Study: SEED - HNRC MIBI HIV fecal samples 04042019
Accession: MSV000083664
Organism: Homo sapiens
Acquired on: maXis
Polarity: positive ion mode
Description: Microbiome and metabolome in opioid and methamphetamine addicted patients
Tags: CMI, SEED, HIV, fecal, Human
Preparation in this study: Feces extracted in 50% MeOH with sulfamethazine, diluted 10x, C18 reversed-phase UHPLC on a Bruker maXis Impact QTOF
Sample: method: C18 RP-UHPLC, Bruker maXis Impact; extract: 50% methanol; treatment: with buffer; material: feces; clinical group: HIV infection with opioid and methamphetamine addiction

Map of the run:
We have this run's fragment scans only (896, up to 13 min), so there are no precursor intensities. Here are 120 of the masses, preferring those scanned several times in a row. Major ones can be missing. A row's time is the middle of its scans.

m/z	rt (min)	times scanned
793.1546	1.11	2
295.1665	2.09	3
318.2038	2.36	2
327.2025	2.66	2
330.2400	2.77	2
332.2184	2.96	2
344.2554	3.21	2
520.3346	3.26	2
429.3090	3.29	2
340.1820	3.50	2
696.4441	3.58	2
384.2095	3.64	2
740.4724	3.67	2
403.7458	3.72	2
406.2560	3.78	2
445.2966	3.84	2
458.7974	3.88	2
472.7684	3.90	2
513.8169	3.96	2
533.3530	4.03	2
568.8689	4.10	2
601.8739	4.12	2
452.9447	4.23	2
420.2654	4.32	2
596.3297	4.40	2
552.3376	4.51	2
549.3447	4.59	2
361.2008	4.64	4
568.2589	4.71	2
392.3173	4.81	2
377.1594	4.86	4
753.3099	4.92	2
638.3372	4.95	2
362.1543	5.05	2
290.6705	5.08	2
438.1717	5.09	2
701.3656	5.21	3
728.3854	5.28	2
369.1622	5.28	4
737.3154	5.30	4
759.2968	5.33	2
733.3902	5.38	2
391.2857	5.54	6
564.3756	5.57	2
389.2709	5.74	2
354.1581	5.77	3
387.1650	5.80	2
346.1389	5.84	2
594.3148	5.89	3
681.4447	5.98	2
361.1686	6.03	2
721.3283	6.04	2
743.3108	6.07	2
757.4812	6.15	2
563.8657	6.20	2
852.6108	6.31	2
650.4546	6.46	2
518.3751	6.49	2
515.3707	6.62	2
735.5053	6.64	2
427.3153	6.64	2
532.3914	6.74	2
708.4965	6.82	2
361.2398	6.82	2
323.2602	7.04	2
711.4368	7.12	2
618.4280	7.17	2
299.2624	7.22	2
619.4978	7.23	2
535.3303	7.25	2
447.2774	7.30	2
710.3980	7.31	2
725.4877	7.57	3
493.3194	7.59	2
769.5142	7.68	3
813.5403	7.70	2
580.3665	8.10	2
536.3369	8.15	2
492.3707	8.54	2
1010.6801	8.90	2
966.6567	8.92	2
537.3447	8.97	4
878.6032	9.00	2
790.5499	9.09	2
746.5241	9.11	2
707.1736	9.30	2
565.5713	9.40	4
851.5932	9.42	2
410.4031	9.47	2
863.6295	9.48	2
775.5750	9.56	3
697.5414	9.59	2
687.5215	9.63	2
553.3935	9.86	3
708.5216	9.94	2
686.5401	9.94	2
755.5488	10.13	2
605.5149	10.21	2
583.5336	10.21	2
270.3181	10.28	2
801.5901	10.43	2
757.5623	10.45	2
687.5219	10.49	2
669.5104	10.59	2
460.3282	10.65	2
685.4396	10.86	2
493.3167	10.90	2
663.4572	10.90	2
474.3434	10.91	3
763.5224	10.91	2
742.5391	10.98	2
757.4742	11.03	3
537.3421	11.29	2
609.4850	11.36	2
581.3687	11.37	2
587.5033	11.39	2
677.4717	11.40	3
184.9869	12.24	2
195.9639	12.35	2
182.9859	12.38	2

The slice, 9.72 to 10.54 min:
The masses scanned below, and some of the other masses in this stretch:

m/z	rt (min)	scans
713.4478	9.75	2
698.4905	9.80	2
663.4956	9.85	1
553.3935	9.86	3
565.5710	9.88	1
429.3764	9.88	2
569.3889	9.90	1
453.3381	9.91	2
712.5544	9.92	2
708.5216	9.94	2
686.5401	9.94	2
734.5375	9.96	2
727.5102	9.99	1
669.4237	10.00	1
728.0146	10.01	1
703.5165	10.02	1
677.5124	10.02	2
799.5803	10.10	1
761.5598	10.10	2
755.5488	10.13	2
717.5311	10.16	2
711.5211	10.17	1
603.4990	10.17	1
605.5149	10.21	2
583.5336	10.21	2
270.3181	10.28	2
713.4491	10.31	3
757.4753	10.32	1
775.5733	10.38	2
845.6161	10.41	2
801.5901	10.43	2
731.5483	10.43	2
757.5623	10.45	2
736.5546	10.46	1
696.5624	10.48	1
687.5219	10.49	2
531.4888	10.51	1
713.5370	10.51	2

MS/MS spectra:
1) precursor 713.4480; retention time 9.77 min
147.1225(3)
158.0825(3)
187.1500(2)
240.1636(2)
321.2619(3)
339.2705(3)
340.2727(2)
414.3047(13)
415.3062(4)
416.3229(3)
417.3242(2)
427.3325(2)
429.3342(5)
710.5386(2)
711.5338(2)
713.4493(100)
Best ion formula, uncertain: C36H66NaO12+. This ion alone may not settle the call. Estimated probability 0.68.
Fragment ions:
  713.4493 C36H66NaO12+ (precursor)
  429.3342 C26H46NaO3+
  417.3242 C23H45O6+
  321.2619 C24H33+
  187.1500 C14H19+

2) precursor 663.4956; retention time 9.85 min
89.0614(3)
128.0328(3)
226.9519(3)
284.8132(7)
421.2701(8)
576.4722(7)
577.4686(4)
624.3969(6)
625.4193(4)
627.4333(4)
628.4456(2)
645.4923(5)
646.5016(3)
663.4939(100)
[M+Na]+ of C36H68N2O7; a weak lead is Topostin D (D640), CCCCCCCCCCCCCC(CC(=O)NCC(=O)NC(CO)C(=O)O)OC(=O)CCCCCCCCCCCC(C)C or something close to it. A better scan would help confirm this. Estimated probability 0.52.
Fragment ions:
  663.4939 C36H68N2NaO7+ (precursor)
  645.4923 C36H66N2NaO6+
  576.4722 C35H62NO5+
  421.2701 C21H38N2NaO5+
  128.0328 C3H7NNaO3+

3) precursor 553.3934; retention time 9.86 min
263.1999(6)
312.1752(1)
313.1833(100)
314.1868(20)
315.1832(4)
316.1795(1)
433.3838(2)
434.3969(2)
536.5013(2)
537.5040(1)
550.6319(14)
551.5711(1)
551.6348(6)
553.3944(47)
Best ion formula, uncertain: C30H58NaO5S+. Estimated probability 0.71.
Possible structures for C30H58O5S [M+Na]+ (probability):
  Didodecyl 3,3'-sulphinylbispropionate, CCCCCCCCCCCCOC(=O)CC[S+]([O-])CCC(=O)OCCCCCCCCCCCC 0.37
  not listed 0.63
Fragment ions:
  553.3944 C30H58NaO5S+ (precursor)
  263.1999 C15H28NaO2+

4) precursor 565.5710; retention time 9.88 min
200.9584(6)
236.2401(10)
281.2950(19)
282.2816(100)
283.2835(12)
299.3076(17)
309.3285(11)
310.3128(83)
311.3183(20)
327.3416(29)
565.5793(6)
Likely N-[2-(hexadecanoylamino)ethyl]octadecanamide, CCCCCCCCCCCCCCCCCC(=O)NCCNC(=O)CCCCCCCCCCCCCCC or a close isomer (C36H72N2O2, [M+H]+). Estimated probability 0.73.
Fragment ions:
  327.3416 C20H43N2O+
  310.3128 C20H40NO+
  309.3285 C20H41N2+
  299.3076 C18H39N2O+
  282.2816 C18H36NO+
  281.2950 C18H37N2+
  236.2401 C16H30N+

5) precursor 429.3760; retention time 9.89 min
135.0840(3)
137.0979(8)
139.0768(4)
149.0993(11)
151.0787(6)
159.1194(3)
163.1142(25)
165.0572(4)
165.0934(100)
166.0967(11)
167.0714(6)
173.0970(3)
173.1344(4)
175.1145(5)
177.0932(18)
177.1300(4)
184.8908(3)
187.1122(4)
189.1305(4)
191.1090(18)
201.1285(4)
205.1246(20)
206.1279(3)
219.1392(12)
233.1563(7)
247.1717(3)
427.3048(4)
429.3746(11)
Ion formula C29H49O2+; adduct and structure open. Estimated probability 0.99.
Possible structures (probability):
  Cc1c(C)c2c(c(C)c1O)C=CC(C)(CCCC(C)CCCC(C)CCCC(C)C)O2 as [M+H]+ 0.12
  Tocopherylquinone, CC1=C(C)C(=O)C(CCC(C)(O)CCCC(C)CCCC(C)CCCC(C)C)=C(C)C1=O as [M+H-H2O]+ 0.09
  Cc1c(C)c2c(c(C)c1O)CCC(C)(CCCC(C)CCCC(C)CCCC(C)(C)O)O2 as [M+H-H2O]+ 0.04
  13-hydroxy-alpha-tocopherol, Cc1c(C)c2c(c(C)c1O)CCC(C)(CCCC(C)CCCC(C)CCCC(C)CO)O2 as [M+H-H2O]+ 0.03
  not listed 0.72
Fragment ions:
  429.3746 C29H49O2+ (precursor)
  233.1563 C15H21O2+
  219.1392 C14H19O2+
  205.1246 C13H17O2+
  201.1285 C14H17O+
  191.1090 C12H15O2+
  177.1300 C12H17O+
  177.0932 C11H13O2+
  175.1145 C12H15O+
  165.0934 C10H13O2+
  163.1142 C11H15O+
  137.0979 C9H13O+

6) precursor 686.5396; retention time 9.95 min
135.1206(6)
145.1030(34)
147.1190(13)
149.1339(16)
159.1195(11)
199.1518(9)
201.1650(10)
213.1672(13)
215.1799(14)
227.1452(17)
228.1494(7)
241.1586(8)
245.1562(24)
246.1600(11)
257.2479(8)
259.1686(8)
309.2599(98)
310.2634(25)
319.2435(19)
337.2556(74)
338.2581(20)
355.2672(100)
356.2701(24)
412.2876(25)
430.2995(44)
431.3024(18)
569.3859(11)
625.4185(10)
Likely formula C42H71NO6 ([M+H]+, ion C42H72NO6+). Estimated probability 0.97. Class: Steroids and steroid derivatives.
Possible structures for C42H71NO6 [M+H]+ (probability):
  CCCCCCCCCCCCCCCC(=O)OC1CCC2(C)C(CCC3C2CC(=O)C2(C)C(C(C)CCC(=O)NCC(=O)O)CCC32)C1 (in silico) 0.18
  not listed 0.82
Fragment ions:
  430.2995 C26H40NO4+
  412.2876 C26H38NO3+
  355.2672 C24H35O2+
  337.2556 C24H33O+
  319.2435 C24H31+
  309.2599 C23H33+
  257.2479 C16H33O2+
  245.1562 C16H21O2+
  241.1586 C17H21O+
  227.1452 C16H19O+
  215.1799 C16H23+
  213.1672 C16H21+
  201.1650 C15H21+
  199.1518 C15H19+
  159.1195 C12H15+
  149.1339 C11H17+
  147.1190 C11H15+
  145.1030 C11H13+

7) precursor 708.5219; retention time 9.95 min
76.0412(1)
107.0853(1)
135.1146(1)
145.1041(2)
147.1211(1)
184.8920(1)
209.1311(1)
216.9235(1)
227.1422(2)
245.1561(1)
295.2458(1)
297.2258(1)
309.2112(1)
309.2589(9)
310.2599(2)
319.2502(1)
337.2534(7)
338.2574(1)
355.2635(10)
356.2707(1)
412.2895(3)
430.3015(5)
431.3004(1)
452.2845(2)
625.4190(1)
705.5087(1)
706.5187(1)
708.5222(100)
Appears at about the same time as scan 6, and the two masses fit one molecule, C42H71NO6, as [M+H]+ there and [M+Na]+ here. So this ion is probably C42H71NNaO6+.
Fragment ions:
  708.5222 C42H71NNaO6+ (precursor)
  452.2845 C26H39NNaO4+
  430.3015 C26H40NO4+
  319.2502 C17H35O5+
  297.2258 C21H29O+
  295.2458 C22H31+
  245.1561 C16H21O2+
  227.1422 C14H20NaO+
  145.1041 C11H13+
  76.0412 C2H6NO2+

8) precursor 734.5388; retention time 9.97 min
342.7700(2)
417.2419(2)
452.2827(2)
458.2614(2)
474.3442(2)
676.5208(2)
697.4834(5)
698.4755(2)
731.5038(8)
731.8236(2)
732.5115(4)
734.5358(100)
Best ion formula, uncertain: C44H73NNaO6+. A better scan would help confirm this.

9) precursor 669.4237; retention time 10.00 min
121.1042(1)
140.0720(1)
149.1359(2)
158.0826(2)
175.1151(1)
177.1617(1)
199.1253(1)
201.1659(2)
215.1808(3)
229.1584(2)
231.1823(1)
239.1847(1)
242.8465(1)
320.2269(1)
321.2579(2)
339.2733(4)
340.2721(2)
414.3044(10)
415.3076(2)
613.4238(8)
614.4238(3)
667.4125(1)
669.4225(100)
Best ion formula, uncertain: C34H62NaO11+. This ion alone may not settle the call. Estimated probability 0.69.
Fragment ions:
  669.4225 C34H62NaO11+ (precursor)
  339.2733 C24H35O+
  201.1659 C15H21+
  175.1151 C12H15O+

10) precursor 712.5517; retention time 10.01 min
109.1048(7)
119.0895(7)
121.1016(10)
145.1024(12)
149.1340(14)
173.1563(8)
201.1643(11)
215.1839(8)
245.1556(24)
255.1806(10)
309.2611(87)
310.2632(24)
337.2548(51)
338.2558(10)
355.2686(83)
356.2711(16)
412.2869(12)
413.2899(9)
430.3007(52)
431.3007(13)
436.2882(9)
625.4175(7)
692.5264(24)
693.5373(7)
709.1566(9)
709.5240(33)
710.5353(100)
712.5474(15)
Likely formula C44H73NO6 ([M+H]+, ion C44H74NO6+). Estimated probability 0.88.
Possible structures for C44H73NO6 [M+H]+ (probability):
  CCCCCCCCC=CCCCCCCCC(=O)OC1CCC2(C)C(CCC3C2CC(=O)C2(C)C(C(C)CCC(=O)NCC(=O)O)CCC32)C1 (in silico) 0.16
  not listed 0.84
Fragment ions:
  430.3007 C26H40NO4+
  413.2899 C23H41O6+
  412.2869 C26H38NO3+
  355.2686 C24H35O2+
  337.2548 C24H33O+
  309.2611 C23H33+
  245.1556 C16H21O2+
  201.1643 C15H21+
  173.1563 C10H21O2+
  149.1340 C11H17+
  145.1024 C11H13+
  121.1016 C9H13+

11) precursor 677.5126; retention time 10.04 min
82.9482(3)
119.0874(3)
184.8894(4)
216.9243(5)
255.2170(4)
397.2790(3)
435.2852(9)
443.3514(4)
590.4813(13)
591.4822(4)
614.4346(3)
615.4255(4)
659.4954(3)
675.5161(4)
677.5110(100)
Ion formula C37H70N2NaO7+; adduct and structure open. A better scan would help confirm this.

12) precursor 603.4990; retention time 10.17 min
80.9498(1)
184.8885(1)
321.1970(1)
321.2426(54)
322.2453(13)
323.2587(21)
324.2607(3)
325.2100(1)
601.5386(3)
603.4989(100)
Best ion formula, uncertain: C36H68NaO5+. Estimated probability 0.80.
Possible structures for C36H68O5 [M+Na]+ (probability):
  [(Z,12R)-12-hydroxyoctadec-9-enoyl] 12-hydroxyoctadecanoate, CCCCCCC(O)CC=CCCCCCCCC(=O)OC(=O)CCCCCCCCCCC(O)CCCCCC 0.18
  12-(12-hydroxyoctadecanoyloxy)octadec-9-enoic acid, CCCCCCC(O)CCCCCCCCCCC(=O)OC(CC=CCCCCCCCC(=O)O)CCCCCC 0.09
  not listed 0.73

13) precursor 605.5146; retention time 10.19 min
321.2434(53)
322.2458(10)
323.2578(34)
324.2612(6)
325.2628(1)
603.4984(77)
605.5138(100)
Ion formula C36H70NaO5+; adduct and structure open. This ion alone may not settle the call.

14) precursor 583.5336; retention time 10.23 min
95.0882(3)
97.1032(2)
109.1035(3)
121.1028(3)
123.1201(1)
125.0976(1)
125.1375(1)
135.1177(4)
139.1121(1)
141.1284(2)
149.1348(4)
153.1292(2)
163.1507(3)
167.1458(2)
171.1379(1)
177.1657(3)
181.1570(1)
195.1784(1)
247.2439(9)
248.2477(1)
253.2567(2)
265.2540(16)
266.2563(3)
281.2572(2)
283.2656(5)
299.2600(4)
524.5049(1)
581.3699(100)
Likely formula C36H70O5 ([M+H]+, ion C36H71O5+). Some main peaks are unassigned, so the spectrum may be mixed.

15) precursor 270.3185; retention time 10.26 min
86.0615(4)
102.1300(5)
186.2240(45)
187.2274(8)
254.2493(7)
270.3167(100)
Best ion formula, uncertain: C18H40N+. Estimated probability 0.78.
Fragment ions:
  270.3167 C18H40N+ (precursor)
  186.2240 C12H28N+
  102.1300 C6H16N+

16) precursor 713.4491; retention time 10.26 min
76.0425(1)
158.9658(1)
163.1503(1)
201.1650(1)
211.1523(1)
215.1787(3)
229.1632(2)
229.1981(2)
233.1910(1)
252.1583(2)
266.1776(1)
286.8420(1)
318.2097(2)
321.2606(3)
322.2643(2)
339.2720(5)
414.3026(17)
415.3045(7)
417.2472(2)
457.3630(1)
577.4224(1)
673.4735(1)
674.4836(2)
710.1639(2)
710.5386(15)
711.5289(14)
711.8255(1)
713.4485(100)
Best ion formula, uncertain: C36H66NaO12+. This ion alone may not settle the call. Estimated probability 0.60.
Fragment ions:
  713.4485 C36H66NaO12+ (precursor)
  417.2472 C19H38NaO8+
  229.1981 C17H25+
  163.1503 C12H19+

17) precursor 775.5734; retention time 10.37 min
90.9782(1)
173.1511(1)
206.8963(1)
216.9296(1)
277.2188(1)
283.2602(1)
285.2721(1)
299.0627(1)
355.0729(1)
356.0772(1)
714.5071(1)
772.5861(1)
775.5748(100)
Best ion formula, uncertain: C44H80NaO9+. This ion alone may not settle the call.

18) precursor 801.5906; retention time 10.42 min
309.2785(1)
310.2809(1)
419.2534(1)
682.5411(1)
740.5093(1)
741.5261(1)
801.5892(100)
Best ion formula, uncertain: C46H82NaO9+. This ion alone may not settle the call.

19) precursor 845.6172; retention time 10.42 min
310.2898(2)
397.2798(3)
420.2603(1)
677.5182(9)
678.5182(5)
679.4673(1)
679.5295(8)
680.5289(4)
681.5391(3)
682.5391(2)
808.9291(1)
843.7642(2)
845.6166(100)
Best ion formula, uncertain: C48H86NaO10+. This ion alone may not settle the call. Estimated probability 0.69.
Fragment ions:
  845.6166 C48H86NaO10+ (precursor)
  679.5295 C42H72NaO5+

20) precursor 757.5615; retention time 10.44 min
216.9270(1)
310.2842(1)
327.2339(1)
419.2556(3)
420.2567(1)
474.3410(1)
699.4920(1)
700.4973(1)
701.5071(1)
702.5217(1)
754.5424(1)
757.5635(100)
Best ion formula, uncertain: C44H78NaO8+. This ion alone may not settle the call.

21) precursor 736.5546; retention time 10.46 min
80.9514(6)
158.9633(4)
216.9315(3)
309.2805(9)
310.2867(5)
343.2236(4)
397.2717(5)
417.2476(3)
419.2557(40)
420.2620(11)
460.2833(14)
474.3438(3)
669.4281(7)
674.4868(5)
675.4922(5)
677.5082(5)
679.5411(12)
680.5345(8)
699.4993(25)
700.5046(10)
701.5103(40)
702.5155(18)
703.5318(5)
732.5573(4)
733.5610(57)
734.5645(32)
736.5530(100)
Likely formula C44H75NO6 ([M+Na]+, ion C44H75NNaO6+). A better scan would help confirm this. Estimated probability 0.74.
Fragment ions:
  736.5530 C44H75NNaO6+ (precursor)
  679.5411 C44H71O5+
  419.2557 C26H36NaO3+
  397.2717 C24H38NaO3+
  343.2236 C20H32NaO3+

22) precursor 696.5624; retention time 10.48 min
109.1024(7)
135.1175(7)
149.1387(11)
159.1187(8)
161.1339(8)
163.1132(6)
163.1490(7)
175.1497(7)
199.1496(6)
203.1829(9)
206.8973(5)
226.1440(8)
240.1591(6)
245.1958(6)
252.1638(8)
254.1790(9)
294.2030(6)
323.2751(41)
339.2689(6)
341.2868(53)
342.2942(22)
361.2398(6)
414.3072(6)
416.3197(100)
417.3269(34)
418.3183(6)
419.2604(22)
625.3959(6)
Best ion formula, uncertain: C44H74NO5+. A better scan would help confirm this. Estimated probability 0.69.
Possible structures for C44H73NO5 [M+H]+ (probability):
  CCCCCC=CCC=CCCCCCCCC(=O)OC1CCC2(C)C(CCC3C2CCC2(C)C(C(C)CCC(=O)NCC(=O)O)CCC32)C1 0.15
  not listed 0.85
Fragment ions:
  416.3197 C26H42NO3+
  414.3072 C26H40NO3+
  361.2398 C22H33O4+
  341.2868 C24H37O+
  339.2689 C24H35O+
  323.2751 C24H35+
  254.1790 C14H24NO3+
  252.1638 C14H22NO3+
  240.1591 C13H22NO3+
  226.1440 C12H20NO3+
  203.1829 C15H23+
  199.1496 C15H19+
  175.1497 C13H19+
  163.1490 C12H19+
  163.1132 C11H15O+
  161.1339 C12H17+
  159.1187 C12H15+
  135.1175 C10H15+
  109.1024 C8H13+

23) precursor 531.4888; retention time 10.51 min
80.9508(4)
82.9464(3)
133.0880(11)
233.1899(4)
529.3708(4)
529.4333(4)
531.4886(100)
Ion formula C32H64N2NaO2+; adduct and structure open. This ion alone may not settle the call.

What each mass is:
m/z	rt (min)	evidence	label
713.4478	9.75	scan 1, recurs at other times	tentatively C36H66NaO12+ (perhaps background, or a peak's tail)
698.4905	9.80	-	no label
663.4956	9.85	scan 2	tentatively Topostin D (D640) or an isomer, C36H68N2O7 [M+Na]+
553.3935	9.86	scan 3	tentatively C30H58NaO5S+
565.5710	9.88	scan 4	likely N-[2-(hexadecanoylamino)ethyl]octadecanamide or an isomer, C36H72N2O2 [M+H]+, usually a lab contaminant
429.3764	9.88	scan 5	C29H49O2+
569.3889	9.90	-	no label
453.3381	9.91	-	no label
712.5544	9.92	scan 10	probably C44H73NO6 [M+H]+
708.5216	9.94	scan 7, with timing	probably [M+Na]+ of the molecule that gives 686.5401 (C42H71NO6)
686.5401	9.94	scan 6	probably C42H71NO6 [M+H]+
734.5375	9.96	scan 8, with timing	probably [M+Na]+ of the molecule that gives 712.5544 (C44H73NO6)
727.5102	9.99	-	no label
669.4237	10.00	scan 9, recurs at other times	tentatively C34H62NaO11+ (perhaps background, or a peak's tail)
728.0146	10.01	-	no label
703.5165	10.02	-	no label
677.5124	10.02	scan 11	probably C37H70N2NaO7+
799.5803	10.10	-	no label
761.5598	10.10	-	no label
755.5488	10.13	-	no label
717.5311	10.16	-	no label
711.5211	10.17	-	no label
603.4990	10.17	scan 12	tentatively C36H68NaO5+
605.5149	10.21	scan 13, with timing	probably [M+Na]+ of the molecule that gives 583.5336 (C36H70O5)
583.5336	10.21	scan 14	probably C36H70O5 [M+H]+ (the spectrum may be mixed)
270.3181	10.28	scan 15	tentatively C18H40N+
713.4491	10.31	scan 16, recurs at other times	tentatively C36H66NaO12+ (perhaps background, or a peak's tail)
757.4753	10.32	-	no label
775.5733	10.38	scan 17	tentatively C44H80NaO9+
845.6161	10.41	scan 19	tentatively C48H86NaO10+
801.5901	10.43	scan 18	tentatively C46H82NaO9+
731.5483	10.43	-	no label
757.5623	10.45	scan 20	tentatively C44H78NaO8+
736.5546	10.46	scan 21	probably C44H75NO6 [M+Na]+
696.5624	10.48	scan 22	tentatively C44H74NO5+
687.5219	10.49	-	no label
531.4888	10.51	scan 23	probably C32H64N2NaO2+
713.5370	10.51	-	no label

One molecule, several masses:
- At 9.92 min, 2 masses probably come from one molecule, C44H73NO6: 712.5544 [M+H]+ and 734.5375 [M+Na]+.
- At 9.94 min, 2 masses probably come from one molecule, C42H71NO6: 686.5401 [M+H]+ and 708.5216 [M+Na]+.
- At 10.21 min, 2 masses probably come from one molecule, C36H70O5: 583.5336 [M+H]+ and 605.5149 [M+Na]+.